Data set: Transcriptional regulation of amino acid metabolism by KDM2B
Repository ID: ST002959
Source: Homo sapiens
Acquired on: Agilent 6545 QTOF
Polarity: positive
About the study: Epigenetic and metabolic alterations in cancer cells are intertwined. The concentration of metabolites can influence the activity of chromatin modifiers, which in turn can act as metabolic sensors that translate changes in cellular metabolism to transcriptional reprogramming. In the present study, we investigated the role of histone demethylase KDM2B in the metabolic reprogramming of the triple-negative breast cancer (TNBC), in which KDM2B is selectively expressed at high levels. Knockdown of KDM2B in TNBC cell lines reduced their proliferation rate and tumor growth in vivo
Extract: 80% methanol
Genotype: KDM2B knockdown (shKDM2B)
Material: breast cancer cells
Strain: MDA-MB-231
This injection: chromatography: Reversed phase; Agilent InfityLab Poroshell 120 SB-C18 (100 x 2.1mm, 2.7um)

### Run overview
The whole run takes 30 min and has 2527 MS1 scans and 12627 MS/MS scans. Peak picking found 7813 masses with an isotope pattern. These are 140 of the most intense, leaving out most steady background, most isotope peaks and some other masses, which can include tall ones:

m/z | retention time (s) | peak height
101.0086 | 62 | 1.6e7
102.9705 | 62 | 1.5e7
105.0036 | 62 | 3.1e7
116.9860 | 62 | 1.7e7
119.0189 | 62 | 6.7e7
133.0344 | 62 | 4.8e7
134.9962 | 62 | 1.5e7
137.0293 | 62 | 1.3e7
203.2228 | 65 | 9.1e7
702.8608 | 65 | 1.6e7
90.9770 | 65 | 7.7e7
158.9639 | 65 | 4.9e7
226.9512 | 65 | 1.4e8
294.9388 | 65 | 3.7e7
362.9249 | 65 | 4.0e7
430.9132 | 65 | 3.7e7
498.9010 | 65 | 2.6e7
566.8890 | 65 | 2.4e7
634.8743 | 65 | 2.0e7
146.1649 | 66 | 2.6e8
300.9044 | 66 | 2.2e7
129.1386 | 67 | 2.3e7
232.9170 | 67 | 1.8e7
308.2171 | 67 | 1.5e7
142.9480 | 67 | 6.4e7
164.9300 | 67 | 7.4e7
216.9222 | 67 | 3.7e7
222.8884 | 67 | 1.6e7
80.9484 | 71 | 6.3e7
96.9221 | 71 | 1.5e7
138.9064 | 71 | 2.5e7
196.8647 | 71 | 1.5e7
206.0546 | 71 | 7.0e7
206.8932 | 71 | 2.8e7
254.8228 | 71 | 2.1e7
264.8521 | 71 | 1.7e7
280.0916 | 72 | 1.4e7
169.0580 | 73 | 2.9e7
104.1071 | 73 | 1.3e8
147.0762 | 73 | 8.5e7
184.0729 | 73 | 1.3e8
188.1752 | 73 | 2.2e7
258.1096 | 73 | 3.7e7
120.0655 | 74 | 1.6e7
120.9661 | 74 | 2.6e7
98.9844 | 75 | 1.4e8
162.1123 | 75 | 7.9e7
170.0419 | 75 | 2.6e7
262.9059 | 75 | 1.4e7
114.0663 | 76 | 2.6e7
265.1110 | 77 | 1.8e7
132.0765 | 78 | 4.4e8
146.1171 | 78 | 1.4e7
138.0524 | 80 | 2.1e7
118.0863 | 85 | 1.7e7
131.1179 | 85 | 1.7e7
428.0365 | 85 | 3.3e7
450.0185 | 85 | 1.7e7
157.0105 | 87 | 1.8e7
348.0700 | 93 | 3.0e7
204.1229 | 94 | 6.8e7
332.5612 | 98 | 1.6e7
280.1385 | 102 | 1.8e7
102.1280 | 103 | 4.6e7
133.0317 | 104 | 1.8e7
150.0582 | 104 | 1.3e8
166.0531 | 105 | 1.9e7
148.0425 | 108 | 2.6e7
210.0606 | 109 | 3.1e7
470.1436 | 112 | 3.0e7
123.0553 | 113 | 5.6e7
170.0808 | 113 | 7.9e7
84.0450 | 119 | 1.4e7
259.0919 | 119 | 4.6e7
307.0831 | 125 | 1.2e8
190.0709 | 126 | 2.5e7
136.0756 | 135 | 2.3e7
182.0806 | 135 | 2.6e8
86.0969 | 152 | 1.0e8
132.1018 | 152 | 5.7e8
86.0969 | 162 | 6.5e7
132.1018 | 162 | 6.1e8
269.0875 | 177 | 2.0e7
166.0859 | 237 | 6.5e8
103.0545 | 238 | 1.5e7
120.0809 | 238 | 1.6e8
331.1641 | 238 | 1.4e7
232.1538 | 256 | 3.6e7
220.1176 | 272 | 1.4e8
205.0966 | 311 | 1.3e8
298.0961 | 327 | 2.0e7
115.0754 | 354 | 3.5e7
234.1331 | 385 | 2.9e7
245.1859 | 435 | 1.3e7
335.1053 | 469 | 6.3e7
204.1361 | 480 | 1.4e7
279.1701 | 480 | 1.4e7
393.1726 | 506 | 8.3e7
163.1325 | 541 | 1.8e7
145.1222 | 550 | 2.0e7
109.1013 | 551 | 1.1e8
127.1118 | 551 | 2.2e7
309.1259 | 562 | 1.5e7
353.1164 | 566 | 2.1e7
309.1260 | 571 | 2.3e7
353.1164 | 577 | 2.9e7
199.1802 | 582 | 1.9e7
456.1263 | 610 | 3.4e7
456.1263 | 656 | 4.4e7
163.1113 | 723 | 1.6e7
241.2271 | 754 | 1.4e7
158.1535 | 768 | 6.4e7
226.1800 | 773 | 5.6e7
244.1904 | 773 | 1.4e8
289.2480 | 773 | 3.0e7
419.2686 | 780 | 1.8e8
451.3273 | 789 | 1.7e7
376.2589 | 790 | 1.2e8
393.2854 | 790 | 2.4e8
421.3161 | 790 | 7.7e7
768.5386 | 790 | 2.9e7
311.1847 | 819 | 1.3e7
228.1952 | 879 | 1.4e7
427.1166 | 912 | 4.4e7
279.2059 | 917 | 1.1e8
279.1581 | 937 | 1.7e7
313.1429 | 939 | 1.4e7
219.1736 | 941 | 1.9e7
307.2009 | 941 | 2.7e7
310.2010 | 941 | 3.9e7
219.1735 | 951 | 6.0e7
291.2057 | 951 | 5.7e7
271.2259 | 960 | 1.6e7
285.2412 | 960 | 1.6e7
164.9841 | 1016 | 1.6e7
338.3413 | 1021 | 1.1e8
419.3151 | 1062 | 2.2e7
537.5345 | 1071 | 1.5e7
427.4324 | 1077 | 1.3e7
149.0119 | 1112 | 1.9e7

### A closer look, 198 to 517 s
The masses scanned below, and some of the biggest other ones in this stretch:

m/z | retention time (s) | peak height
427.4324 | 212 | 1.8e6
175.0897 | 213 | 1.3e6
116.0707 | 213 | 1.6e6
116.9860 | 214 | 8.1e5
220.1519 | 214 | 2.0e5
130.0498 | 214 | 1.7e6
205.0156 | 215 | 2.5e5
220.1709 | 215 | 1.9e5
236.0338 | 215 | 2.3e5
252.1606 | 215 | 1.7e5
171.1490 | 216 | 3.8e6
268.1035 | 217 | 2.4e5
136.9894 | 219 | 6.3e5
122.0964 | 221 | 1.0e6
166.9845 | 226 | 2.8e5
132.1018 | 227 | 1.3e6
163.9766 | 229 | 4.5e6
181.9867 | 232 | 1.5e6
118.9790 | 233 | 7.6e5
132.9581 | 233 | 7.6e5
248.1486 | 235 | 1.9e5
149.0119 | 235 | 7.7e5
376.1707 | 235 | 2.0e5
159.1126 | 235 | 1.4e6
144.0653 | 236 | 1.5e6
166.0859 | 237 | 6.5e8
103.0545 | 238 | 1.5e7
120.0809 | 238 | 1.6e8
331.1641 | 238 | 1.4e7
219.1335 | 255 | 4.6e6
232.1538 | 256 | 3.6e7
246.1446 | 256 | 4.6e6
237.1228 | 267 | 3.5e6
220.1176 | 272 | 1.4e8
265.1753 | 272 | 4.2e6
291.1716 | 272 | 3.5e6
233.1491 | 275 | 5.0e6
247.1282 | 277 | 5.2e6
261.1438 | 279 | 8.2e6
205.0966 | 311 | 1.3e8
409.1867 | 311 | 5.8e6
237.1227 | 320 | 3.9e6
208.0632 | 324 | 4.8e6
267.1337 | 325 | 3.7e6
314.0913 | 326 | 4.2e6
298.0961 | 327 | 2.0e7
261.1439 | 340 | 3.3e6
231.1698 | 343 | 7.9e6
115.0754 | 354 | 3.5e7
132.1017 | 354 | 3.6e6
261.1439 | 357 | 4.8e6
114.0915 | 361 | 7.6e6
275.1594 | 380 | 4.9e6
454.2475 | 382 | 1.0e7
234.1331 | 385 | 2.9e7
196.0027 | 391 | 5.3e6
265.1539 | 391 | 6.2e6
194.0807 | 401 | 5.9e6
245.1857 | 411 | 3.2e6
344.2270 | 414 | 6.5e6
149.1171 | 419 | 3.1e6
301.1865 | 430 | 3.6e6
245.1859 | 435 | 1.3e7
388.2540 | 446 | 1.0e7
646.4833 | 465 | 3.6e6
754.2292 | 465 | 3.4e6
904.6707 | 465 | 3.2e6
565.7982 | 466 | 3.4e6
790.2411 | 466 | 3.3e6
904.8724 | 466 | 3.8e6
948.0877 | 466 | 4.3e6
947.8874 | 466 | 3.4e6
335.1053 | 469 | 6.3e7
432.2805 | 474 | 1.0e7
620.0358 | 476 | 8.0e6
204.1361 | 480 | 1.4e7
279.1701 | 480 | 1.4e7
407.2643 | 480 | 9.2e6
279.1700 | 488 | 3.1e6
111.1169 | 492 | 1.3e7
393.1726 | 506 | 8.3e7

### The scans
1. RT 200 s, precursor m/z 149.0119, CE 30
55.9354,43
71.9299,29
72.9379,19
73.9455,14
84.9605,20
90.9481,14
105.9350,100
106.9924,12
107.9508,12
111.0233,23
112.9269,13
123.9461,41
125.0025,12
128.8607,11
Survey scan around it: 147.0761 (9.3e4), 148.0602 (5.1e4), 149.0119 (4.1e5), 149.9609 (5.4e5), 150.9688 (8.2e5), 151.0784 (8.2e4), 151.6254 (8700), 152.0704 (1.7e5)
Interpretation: Reads as inorganic or metal-containing ion. Confidence 0.80.

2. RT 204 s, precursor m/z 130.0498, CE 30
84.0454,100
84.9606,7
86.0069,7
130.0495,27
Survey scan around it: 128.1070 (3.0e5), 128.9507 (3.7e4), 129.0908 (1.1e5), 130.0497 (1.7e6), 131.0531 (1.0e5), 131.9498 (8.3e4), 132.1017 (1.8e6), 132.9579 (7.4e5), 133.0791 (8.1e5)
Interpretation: Ion formula C5H8NO3+; adduct and structure open. Confidence 0.99. Likely class: Carboxylic acids and derivatives.
Peak formulas, by exact mass:
84.0454 C4H6NO+ loss of CH2O2
130.0495 precursor

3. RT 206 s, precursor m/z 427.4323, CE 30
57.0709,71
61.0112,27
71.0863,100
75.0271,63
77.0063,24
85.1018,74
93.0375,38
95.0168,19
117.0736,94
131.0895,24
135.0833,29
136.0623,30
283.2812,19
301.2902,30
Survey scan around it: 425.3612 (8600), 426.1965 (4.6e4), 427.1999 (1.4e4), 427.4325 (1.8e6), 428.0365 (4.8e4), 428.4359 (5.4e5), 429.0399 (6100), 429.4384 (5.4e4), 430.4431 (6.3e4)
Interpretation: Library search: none. No formula scored well. Fragments with one fitting formula: 136.0623 C5H6N5+, 85.1018 C6H13+, 71.0863 C5H11+. Possible markers: 136.0623 (protonated adenine).

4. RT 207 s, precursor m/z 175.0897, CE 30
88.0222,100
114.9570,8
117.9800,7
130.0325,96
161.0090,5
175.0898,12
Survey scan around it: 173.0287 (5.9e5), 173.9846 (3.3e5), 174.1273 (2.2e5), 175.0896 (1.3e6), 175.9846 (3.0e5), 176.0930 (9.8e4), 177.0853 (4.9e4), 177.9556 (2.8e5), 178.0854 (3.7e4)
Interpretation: Likely formula C7H14N2OS ([M+H]+, ion C7H15N2OS+). Confidence 0.89.
Chance of each structure for C7H14N2OS [M+H]+:
N,N-dimethylmorpholine-4-carbothioamide, CN(C)C(=S)N1CCOCC1: 37%
something else: 63%
Peak formulas, by exact mass:
88.0222 C3H6NS+ loss of C4H9NO
130.0325 C5H8NOS+ loss of C2H7N
175.0898 precursor

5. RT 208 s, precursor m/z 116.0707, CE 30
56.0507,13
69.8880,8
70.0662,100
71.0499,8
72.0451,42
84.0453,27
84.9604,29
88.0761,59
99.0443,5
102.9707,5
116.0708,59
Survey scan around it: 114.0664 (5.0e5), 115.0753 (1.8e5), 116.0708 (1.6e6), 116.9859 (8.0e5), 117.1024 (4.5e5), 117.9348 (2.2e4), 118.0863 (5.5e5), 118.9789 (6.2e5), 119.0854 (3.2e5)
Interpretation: Ion formula C5H10NO2+; adduct and structure open. Possibly formed in the source. Confidence 0.96.
Peak formulas, by exact mass:
70.0662 C4H8N+ loss of CH2O2
71.0499 C4H7O+ loss of CH3NO
72.0451 C3H6NO+ loss of C2H4O
84.0453 C4H6NO+ loss of CH4O
88.0761 C4H10NO+ loss of CO
99.0443 C5H7O2+ loss of NH3
116.0708 precursor

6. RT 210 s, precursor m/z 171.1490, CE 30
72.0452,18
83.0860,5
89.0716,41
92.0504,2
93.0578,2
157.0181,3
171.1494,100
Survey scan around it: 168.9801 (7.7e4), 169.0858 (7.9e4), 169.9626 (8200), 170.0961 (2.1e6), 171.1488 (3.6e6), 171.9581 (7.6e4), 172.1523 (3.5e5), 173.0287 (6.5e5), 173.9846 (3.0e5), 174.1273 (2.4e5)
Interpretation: Tentatively 3-Cyclohexyl-1,1-dimethylurea, CN(C)C(=O)NC1CCCCC1 (C9H18N2O, [M+H]+). Confidence 0.65.
Chance of each structure for C9H18N2O [M+H]+:
3-Cyclohexyl-1,1-dimethylurea, CN(C)C(=O)NC1CCCCC1: 65%
something else: 35%
Peak formulas, by exact mass:
72.0452 C3H6NO+ loss of C6H13N
83.0860 C6H11+ loss of C3H8N2O
89.0716 C3H9N2O+ loss of C6H10
92.0504 C6H6N+
171.1494 precursor

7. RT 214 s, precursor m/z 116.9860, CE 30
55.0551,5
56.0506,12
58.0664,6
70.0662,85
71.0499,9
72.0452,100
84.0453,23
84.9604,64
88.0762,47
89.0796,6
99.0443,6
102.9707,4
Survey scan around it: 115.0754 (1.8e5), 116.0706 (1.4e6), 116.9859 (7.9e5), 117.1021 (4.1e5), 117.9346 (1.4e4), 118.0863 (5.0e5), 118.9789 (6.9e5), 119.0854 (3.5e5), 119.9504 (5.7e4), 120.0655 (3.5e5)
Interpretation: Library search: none. No formula scored well. Mass differences fit CH4O to 84.9604.

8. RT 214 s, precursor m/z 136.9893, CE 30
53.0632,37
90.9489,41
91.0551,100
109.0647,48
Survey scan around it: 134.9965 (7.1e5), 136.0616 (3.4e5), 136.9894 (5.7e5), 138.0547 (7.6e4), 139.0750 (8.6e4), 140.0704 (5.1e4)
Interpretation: Reads as inorganic or metal-containing ion. A better scan would help confirm this. Confidence 0.78.

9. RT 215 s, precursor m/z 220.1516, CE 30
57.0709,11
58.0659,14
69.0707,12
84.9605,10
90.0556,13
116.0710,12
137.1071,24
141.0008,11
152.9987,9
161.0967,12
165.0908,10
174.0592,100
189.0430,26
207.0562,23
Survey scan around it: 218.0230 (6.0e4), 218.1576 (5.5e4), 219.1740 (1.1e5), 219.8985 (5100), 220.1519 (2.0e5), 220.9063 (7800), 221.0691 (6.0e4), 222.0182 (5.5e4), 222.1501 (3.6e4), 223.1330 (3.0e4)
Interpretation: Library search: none. No formula scored well.

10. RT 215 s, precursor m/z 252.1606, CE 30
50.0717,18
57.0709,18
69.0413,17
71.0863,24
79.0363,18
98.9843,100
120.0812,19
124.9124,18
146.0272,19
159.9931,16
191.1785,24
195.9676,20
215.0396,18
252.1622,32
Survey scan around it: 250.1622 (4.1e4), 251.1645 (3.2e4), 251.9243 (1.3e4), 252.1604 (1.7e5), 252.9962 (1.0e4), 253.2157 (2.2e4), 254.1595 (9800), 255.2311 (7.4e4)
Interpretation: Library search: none. No formula scored well. Fragments with one fitting formula: 120.0812 C8H10N+, 71.0863 C5H11+. Possible markers: 120.0812 (phenylalanine immonium).

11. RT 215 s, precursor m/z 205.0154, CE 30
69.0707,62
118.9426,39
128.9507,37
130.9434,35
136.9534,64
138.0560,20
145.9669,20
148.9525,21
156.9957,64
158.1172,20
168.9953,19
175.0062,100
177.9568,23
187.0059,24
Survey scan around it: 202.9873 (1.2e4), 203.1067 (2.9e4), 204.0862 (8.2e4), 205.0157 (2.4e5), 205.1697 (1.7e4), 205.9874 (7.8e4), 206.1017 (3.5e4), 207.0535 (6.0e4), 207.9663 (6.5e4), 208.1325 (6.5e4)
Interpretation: Reads as iron adduct ion (FeC6H13O4+). Confidence 0.95.

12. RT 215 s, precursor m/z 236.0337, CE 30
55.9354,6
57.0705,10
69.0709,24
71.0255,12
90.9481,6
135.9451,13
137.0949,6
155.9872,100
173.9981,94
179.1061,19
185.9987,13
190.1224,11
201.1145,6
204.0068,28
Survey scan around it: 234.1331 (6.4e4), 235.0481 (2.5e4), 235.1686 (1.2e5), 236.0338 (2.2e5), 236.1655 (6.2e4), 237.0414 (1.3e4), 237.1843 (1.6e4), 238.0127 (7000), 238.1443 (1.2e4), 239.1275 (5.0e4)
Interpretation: Reads as iron adduct ion (FeC8H15NO2Na+). Confidence 0.57.

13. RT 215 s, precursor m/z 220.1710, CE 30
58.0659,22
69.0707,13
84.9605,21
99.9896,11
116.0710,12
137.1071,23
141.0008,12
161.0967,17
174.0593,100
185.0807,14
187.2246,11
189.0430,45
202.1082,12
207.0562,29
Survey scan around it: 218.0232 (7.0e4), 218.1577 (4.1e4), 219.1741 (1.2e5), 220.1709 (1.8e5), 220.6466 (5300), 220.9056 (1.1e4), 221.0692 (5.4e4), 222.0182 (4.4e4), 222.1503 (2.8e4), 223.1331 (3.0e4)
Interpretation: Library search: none. No formula scored well. Fragments with one fitting formula: 69.0707 C5H9+, 58.0659 C3H8N+.

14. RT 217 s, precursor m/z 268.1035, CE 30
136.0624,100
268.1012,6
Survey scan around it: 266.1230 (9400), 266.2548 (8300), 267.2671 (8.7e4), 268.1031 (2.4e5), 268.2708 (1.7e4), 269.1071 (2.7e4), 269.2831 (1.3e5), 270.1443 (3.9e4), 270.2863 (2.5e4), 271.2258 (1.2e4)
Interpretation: Likely Adenosine, Nc1ncnc2c1ncn2C1OC(CO)C(O)C1O or a close isomer (C10H13N5O4, [M+H]+). Confidence 0.80. Likely class: Purine nucleosides.
Chance of each structure for C10H13N5O4 [M+H]+:
Adenosine, Nc1ncnc2c1ncn2C1OC(CO)C(O)C1O: 40%
something else: 60%
Peak formulas, by exact mass:
136.0624 C5H6N5+

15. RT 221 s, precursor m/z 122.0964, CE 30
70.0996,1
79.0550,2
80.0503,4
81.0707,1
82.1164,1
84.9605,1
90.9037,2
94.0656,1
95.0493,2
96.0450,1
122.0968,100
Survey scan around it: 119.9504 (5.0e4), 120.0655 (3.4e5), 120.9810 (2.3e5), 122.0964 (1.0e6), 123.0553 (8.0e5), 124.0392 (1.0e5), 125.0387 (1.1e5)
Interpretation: Ion formula C8H12N+; adduct and structure open.

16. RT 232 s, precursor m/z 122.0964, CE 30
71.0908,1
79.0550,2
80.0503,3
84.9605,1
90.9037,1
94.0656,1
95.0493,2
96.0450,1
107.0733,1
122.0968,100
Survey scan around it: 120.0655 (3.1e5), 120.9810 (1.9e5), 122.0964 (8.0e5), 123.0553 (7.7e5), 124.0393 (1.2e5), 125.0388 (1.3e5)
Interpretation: Ion formula probably C8H12N+.

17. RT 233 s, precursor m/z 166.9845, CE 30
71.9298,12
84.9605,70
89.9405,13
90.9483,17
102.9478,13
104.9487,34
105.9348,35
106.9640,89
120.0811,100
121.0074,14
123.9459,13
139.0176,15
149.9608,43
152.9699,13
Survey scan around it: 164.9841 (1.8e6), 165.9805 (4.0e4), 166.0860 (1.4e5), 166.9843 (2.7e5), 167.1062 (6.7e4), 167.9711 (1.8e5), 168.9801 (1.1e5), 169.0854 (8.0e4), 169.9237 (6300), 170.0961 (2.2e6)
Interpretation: Reads as inorganic or metal-containing ion. Confidence 0.80.

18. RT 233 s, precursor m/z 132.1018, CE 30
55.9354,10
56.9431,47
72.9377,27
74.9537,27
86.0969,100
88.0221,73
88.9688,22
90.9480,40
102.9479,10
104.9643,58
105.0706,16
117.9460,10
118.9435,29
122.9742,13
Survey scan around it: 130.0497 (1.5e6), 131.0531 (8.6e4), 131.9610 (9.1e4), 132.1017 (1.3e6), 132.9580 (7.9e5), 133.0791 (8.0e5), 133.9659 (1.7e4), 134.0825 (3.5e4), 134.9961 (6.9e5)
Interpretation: Ion formula C6H14NO2+; adduct and structure open. Some main peaks are unassigned, so the spectrum may be mixed.

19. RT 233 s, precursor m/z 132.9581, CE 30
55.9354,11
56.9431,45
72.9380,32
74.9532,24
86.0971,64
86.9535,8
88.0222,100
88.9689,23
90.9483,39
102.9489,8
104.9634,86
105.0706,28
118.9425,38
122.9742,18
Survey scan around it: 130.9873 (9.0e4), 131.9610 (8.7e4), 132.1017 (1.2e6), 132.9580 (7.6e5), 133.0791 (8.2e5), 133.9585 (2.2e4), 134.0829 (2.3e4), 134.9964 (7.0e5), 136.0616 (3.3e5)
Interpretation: Reads as inorganic or metal-containing ion. Confidence 0.80. The spectrum may be mixed.

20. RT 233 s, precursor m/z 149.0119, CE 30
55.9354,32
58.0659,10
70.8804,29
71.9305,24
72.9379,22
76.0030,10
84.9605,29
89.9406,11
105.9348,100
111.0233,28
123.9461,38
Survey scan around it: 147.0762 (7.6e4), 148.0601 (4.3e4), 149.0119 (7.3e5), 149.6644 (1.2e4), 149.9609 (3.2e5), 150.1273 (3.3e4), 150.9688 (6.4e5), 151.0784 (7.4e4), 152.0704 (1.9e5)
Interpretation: Reads as inorganic or metal-containing ion. Confidence 0.80.

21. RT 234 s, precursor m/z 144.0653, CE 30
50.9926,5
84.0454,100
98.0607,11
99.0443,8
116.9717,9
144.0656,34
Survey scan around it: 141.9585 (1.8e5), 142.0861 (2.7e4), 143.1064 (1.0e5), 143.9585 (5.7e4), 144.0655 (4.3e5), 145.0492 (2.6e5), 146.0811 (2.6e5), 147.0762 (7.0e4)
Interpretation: Likely formula C6H9NO3 ([M+H]+, ion C6H10NO3+). Confidence 0.85.
Chance of each structure:
Glutamic acid gamma methyl ester, COC(=O)CCC(N)C(=O)O as [M+H-H2O]+: 10%
Methyl L-pyroglutamate, COC(=O)C1CCC(O)=N1 as [M+H]+: 10%
something else: 80%
Peak formulas, by exact mass:
84.0454 C4H6NO+ loss of C2H4O2
98.0607 C5H8NO+ loss of CH2O2
99.0443 C5H7O2+ loss of CH3NO
144.0656 precursor

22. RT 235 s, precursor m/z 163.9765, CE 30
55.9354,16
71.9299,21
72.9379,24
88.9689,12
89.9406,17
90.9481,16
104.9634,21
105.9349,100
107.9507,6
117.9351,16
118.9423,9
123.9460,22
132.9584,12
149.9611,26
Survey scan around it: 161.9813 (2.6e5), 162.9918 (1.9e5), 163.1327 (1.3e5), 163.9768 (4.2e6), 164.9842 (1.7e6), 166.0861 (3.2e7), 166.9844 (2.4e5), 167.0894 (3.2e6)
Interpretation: Reads as inorganic or metal-containing ion. Confidence 0.80.

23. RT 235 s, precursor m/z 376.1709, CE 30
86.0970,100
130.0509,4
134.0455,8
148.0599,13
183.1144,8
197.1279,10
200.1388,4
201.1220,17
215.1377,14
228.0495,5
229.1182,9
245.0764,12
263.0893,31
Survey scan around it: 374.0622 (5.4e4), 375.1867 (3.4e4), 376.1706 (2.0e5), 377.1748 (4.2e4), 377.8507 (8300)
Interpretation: [M+H]+ of C15H25N3O8; a weak lead is Ile-Asp-Glu, CCC(C)C(N)C(=O)NC(CC(=O)O)C(=O)NC(CCC(=O)O)C(=O)O or something close to it. Confidence 0.52. Likely class: Polypeptides.
Chance of each structure for C15H25N3O8 [M+H]+:
Ile-Asp-Glu, CCC(C)C(N)C(=O)NC(CC(=O)O)C(=O)NC(CCC(=O)O)C(=O)O: 38%
Leu-Asp-Glu, CC(C)CC(N)C(=O)NC(CC(=O)O)C(=O)NC(CCC(=O)O)C(=O)O: 5%
something else: 57%
Peak formulas, by exact mass:
86.0970 C5H12N+
130.0509 C5H8NO3+
134.0455 C4H8NO4+
183.1144 C9H15N2O2+
229.1182 C10H17N2O4+
263.0893 C9H15N2O7+

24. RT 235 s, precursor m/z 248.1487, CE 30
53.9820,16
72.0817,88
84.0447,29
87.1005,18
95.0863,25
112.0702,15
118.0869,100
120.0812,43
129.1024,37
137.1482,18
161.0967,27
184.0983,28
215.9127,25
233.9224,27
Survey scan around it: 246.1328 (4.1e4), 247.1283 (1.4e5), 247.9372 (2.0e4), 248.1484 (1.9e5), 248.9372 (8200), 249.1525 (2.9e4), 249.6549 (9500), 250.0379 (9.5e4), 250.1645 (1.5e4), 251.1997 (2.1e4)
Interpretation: Ion formula probably C11H22NO5+. Confidence 0.72. Likely class: Carboxylic acids and derivatives.
Peak formulas, by exact mass:
72.0817 C4H10N+
84.0447 C4H6NO+
95.0863 C7H11+
118.0869 C5H12NO2+
120.0812 C8H10N+
184.0983 C9H14NO3+

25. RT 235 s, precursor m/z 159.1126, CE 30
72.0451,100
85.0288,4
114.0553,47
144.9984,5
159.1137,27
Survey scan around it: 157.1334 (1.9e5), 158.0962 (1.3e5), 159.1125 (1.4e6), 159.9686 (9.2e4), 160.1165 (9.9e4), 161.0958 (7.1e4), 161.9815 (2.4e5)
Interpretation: [M+H]+ of C7H14N2O2; a weak lead is N,N-dimethylmorpholine-4-carboxamide, CN(C)C(=O)N1CCOCC1 or something close to it. Confidence 0.51.
Chance of each structure for C7H14N2O2 [M+H]+:
N,N-dimethylmorpholine-4-carboxamide, CN(C)C(=O)N1CCOCC1: 40%
something else: 60%
Peak formulas, by exact mass:
72.0451 C3H6NO+ loss of C4H9NO
85.0288 C4H5O2+ loss of C3H10N2
114.0553 C5H8NO2+ loss of C2H7N
159.1137 precursor

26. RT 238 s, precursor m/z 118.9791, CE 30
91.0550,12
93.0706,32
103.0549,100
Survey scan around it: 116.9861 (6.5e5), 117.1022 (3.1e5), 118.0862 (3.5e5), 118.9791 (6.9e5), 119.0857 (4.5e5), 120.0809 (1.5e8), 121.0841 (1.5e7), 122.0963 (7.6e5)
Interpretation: Reads as inorganic or metal-containing ion. A better scan would help confirm this. Confidence 0.78.

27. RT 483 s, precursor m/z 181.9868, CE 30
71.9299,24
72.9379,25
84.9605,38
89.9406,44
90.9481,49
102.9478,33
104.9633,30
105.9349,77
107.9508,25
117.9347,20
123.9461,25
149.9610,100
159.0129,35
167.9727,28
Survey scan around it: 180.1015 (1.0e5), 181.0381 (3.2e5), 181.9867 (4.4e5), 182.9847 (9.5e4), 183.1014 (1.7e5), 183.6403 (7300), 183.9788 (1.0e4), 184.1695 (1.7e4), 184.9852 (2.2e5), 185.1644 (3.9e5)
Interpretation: Reads as inorganic or metal-containing ion. Confidence 0.80.

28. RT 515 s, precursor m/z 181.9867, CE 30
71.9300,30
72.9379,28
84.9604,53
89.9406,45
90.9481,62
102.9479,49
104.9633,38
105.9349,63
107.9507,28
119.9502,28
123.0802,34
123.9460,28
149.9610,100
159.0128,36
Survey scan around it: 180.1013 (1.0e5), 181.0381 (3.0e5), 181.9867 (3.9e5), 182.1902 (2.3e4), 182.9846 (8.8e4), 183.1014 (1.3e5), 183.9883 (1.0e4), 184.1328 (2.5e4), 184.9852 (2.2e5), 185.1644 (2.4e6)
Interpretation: Reads as inorganic or metal-containing ion. Confidence 0.80.

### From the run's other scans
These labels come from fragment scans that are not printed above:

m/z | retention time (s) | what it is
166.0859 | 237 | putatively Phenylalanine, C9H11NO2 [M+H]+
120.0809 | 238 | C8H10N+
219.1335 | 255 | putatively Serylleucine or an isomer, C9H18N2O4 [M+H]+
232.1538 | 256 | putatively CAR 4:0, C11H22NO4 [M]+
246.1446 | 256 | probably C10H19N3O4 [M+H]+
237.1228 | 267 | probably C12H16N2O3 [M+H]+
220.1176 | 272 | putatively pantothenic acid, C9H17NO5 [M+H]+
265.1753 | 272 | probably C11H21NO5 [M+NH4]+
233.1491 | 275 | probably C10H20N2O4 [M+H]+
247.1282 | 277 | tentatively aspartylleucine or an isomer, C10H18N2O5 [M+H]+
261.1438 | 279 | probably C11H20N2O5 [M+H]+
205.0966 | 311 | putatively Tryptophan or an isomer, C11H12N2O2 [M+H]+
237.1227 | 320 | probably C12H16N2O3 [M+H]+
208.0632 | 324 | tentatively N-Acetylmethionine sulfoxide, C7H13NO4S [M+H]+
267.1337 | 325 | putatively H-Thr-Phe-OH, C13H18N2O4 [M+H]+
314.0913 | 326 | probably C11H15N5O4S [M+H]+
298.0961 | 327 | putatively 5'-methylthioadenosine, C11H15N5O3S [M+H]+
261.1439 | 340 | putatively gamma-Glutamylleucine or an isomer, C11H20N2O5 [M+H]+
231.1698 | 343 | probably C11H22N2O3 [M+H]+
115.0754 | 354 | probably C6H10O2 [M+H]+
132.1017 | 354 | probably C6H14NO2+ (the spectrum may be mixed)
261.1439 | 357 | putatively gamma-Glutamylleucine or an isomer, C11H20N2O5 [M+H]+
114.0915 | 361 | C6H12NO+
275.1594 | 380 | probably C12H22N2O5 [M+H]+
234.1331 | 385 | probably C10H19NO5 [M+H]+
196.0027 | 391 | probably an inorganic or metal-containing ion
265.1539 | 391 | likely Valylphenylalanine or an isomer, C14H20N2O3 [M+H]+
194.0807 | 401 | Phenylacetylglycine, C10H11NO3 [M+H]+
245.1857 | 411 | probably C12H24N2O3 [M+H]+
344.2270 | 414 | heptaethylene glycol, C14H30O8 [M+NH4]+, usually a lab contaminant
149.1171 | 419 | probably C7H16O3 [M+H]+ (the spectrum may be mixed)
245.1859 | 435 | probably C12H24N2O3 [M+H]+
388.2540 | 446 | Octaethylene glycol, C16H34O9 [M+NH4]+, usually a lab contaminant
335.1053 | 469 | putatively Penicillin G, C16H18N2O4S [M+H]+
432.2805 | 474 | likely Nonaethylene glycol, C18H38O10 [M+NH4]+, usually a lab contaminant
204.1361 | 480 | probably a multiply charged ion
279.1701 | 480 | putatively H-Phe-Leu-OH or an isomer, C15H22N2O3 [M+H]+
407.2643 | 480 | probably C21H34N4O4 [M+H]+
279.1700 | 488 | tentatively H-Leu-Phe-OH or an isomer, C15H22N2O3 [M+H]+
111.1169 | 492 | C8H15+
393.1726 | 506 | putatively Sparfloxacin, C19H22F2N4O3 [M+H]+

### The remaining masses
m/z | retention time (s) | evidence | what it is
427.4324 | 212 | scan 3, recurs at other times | unknown (perhaps background, or a peak's tail)
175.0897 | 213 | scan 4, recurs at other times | probably C7H14N2OS [M+H]+ (perhaps background, or a peak's tail)
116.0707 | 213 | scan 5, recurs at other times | probably C5H10NO2+ (perhaps background, or a peak's tail)
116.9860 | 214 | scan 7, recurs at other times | unknown (perhaps background, or a peak's tail)
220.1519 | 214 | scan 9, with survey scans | probably an isotope peak of 217.1540
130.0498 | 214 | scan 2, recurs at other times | C5H8NO3+ (perhaps background, or a peak's tail)
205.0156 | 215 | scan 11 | probably an iron adduct ion
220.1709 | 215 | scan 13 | unknown
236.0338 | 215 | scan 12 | probably an iron adduct ion
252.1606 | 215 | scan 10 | unknown
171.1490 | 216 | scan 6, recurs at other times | tentatively 3-Cyclohexyl-1,1-dimethylurea, C9H18N2O [M+H]+ (perhaps background, or a peak's tail)
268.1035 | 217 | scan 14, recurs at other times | likely Adenosine or an isomer, C10H13N5O4 [M+H]+ (perhaps background, or a peak's tail)
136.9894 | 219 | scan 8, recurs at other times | probably an inorganic or metal-containing ion (perhaps background, or a peak's tail)
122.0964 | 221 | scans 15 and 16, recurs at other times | probably C8H12N+ (perhaps background, or a peak's tail)
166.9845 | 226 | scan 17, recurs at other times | probably an inorganic or metal-containing ion (perhaps background, or a peak's tail)
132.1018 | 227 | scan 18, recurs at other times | probably C6H14NO2+ (the spectrum may be mixed) (perhaps background, or a peak's tail)
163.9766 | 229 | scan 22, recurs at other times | probably an inorganic or metal-containing ion (perhaps background, or a peak's tail)
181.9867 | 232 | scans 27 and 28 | probably an inorganic or metal-containing ion
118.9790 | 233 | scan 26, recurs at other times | probably an inorganic or metal-containing ion (perhaps background, or a peak's tail)
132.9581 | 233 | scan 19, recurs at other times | probably an inorganic or metal-containing ion (perhaps background, or a peak's tail)
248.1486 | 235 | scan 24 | tentatively C11H22NO5+
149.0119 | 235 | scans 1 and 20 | probably an inorganic or metal-containing ion
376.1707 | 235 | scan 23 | tentatively Ile-Asp-Glu or an isomer, C15H25N3O8 [M+H]+
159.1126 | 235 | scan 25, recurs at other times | tentatively N,N-dimethylmorpholine-4-carboxamide or an isomer, C7H14N2O2 [M+H]+ (perhaps background, or a peak's tail)
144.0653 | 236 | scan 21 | probably C6H9NO3 [M+H]+
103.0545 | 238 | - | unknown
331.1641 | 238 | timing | probably [2M+H]+ of the molecule that gives 166.0859 (putatively Phenylalanine)
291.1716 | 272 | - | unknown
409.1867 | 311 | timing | probably [2M+H]+ of the molecule that gives 205.0966 (putatively Tryptophan or an isomer)
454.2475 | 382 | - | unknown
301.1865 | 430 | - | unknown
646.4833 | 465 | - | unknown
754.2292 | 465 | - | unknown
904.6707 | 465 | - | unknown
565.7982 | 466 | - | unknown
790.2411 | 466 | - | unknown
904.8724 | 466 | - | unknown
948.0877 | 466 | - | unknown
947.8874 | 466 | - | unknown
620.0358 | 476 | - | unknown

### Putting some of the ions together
- At 237 s, 2 masses probably come from one molecule, putatively Phenylalanine (C9H11NO2): 166.0859 [M+H]+ and 331.1641 [2M+H]+.
- At 311 s, 2 masses probably come from one molecule, putatively Tryptophan or an isomer (C11H12N2O2): 205.0966 [M+H]+ and 409.1867 [2M+H]+.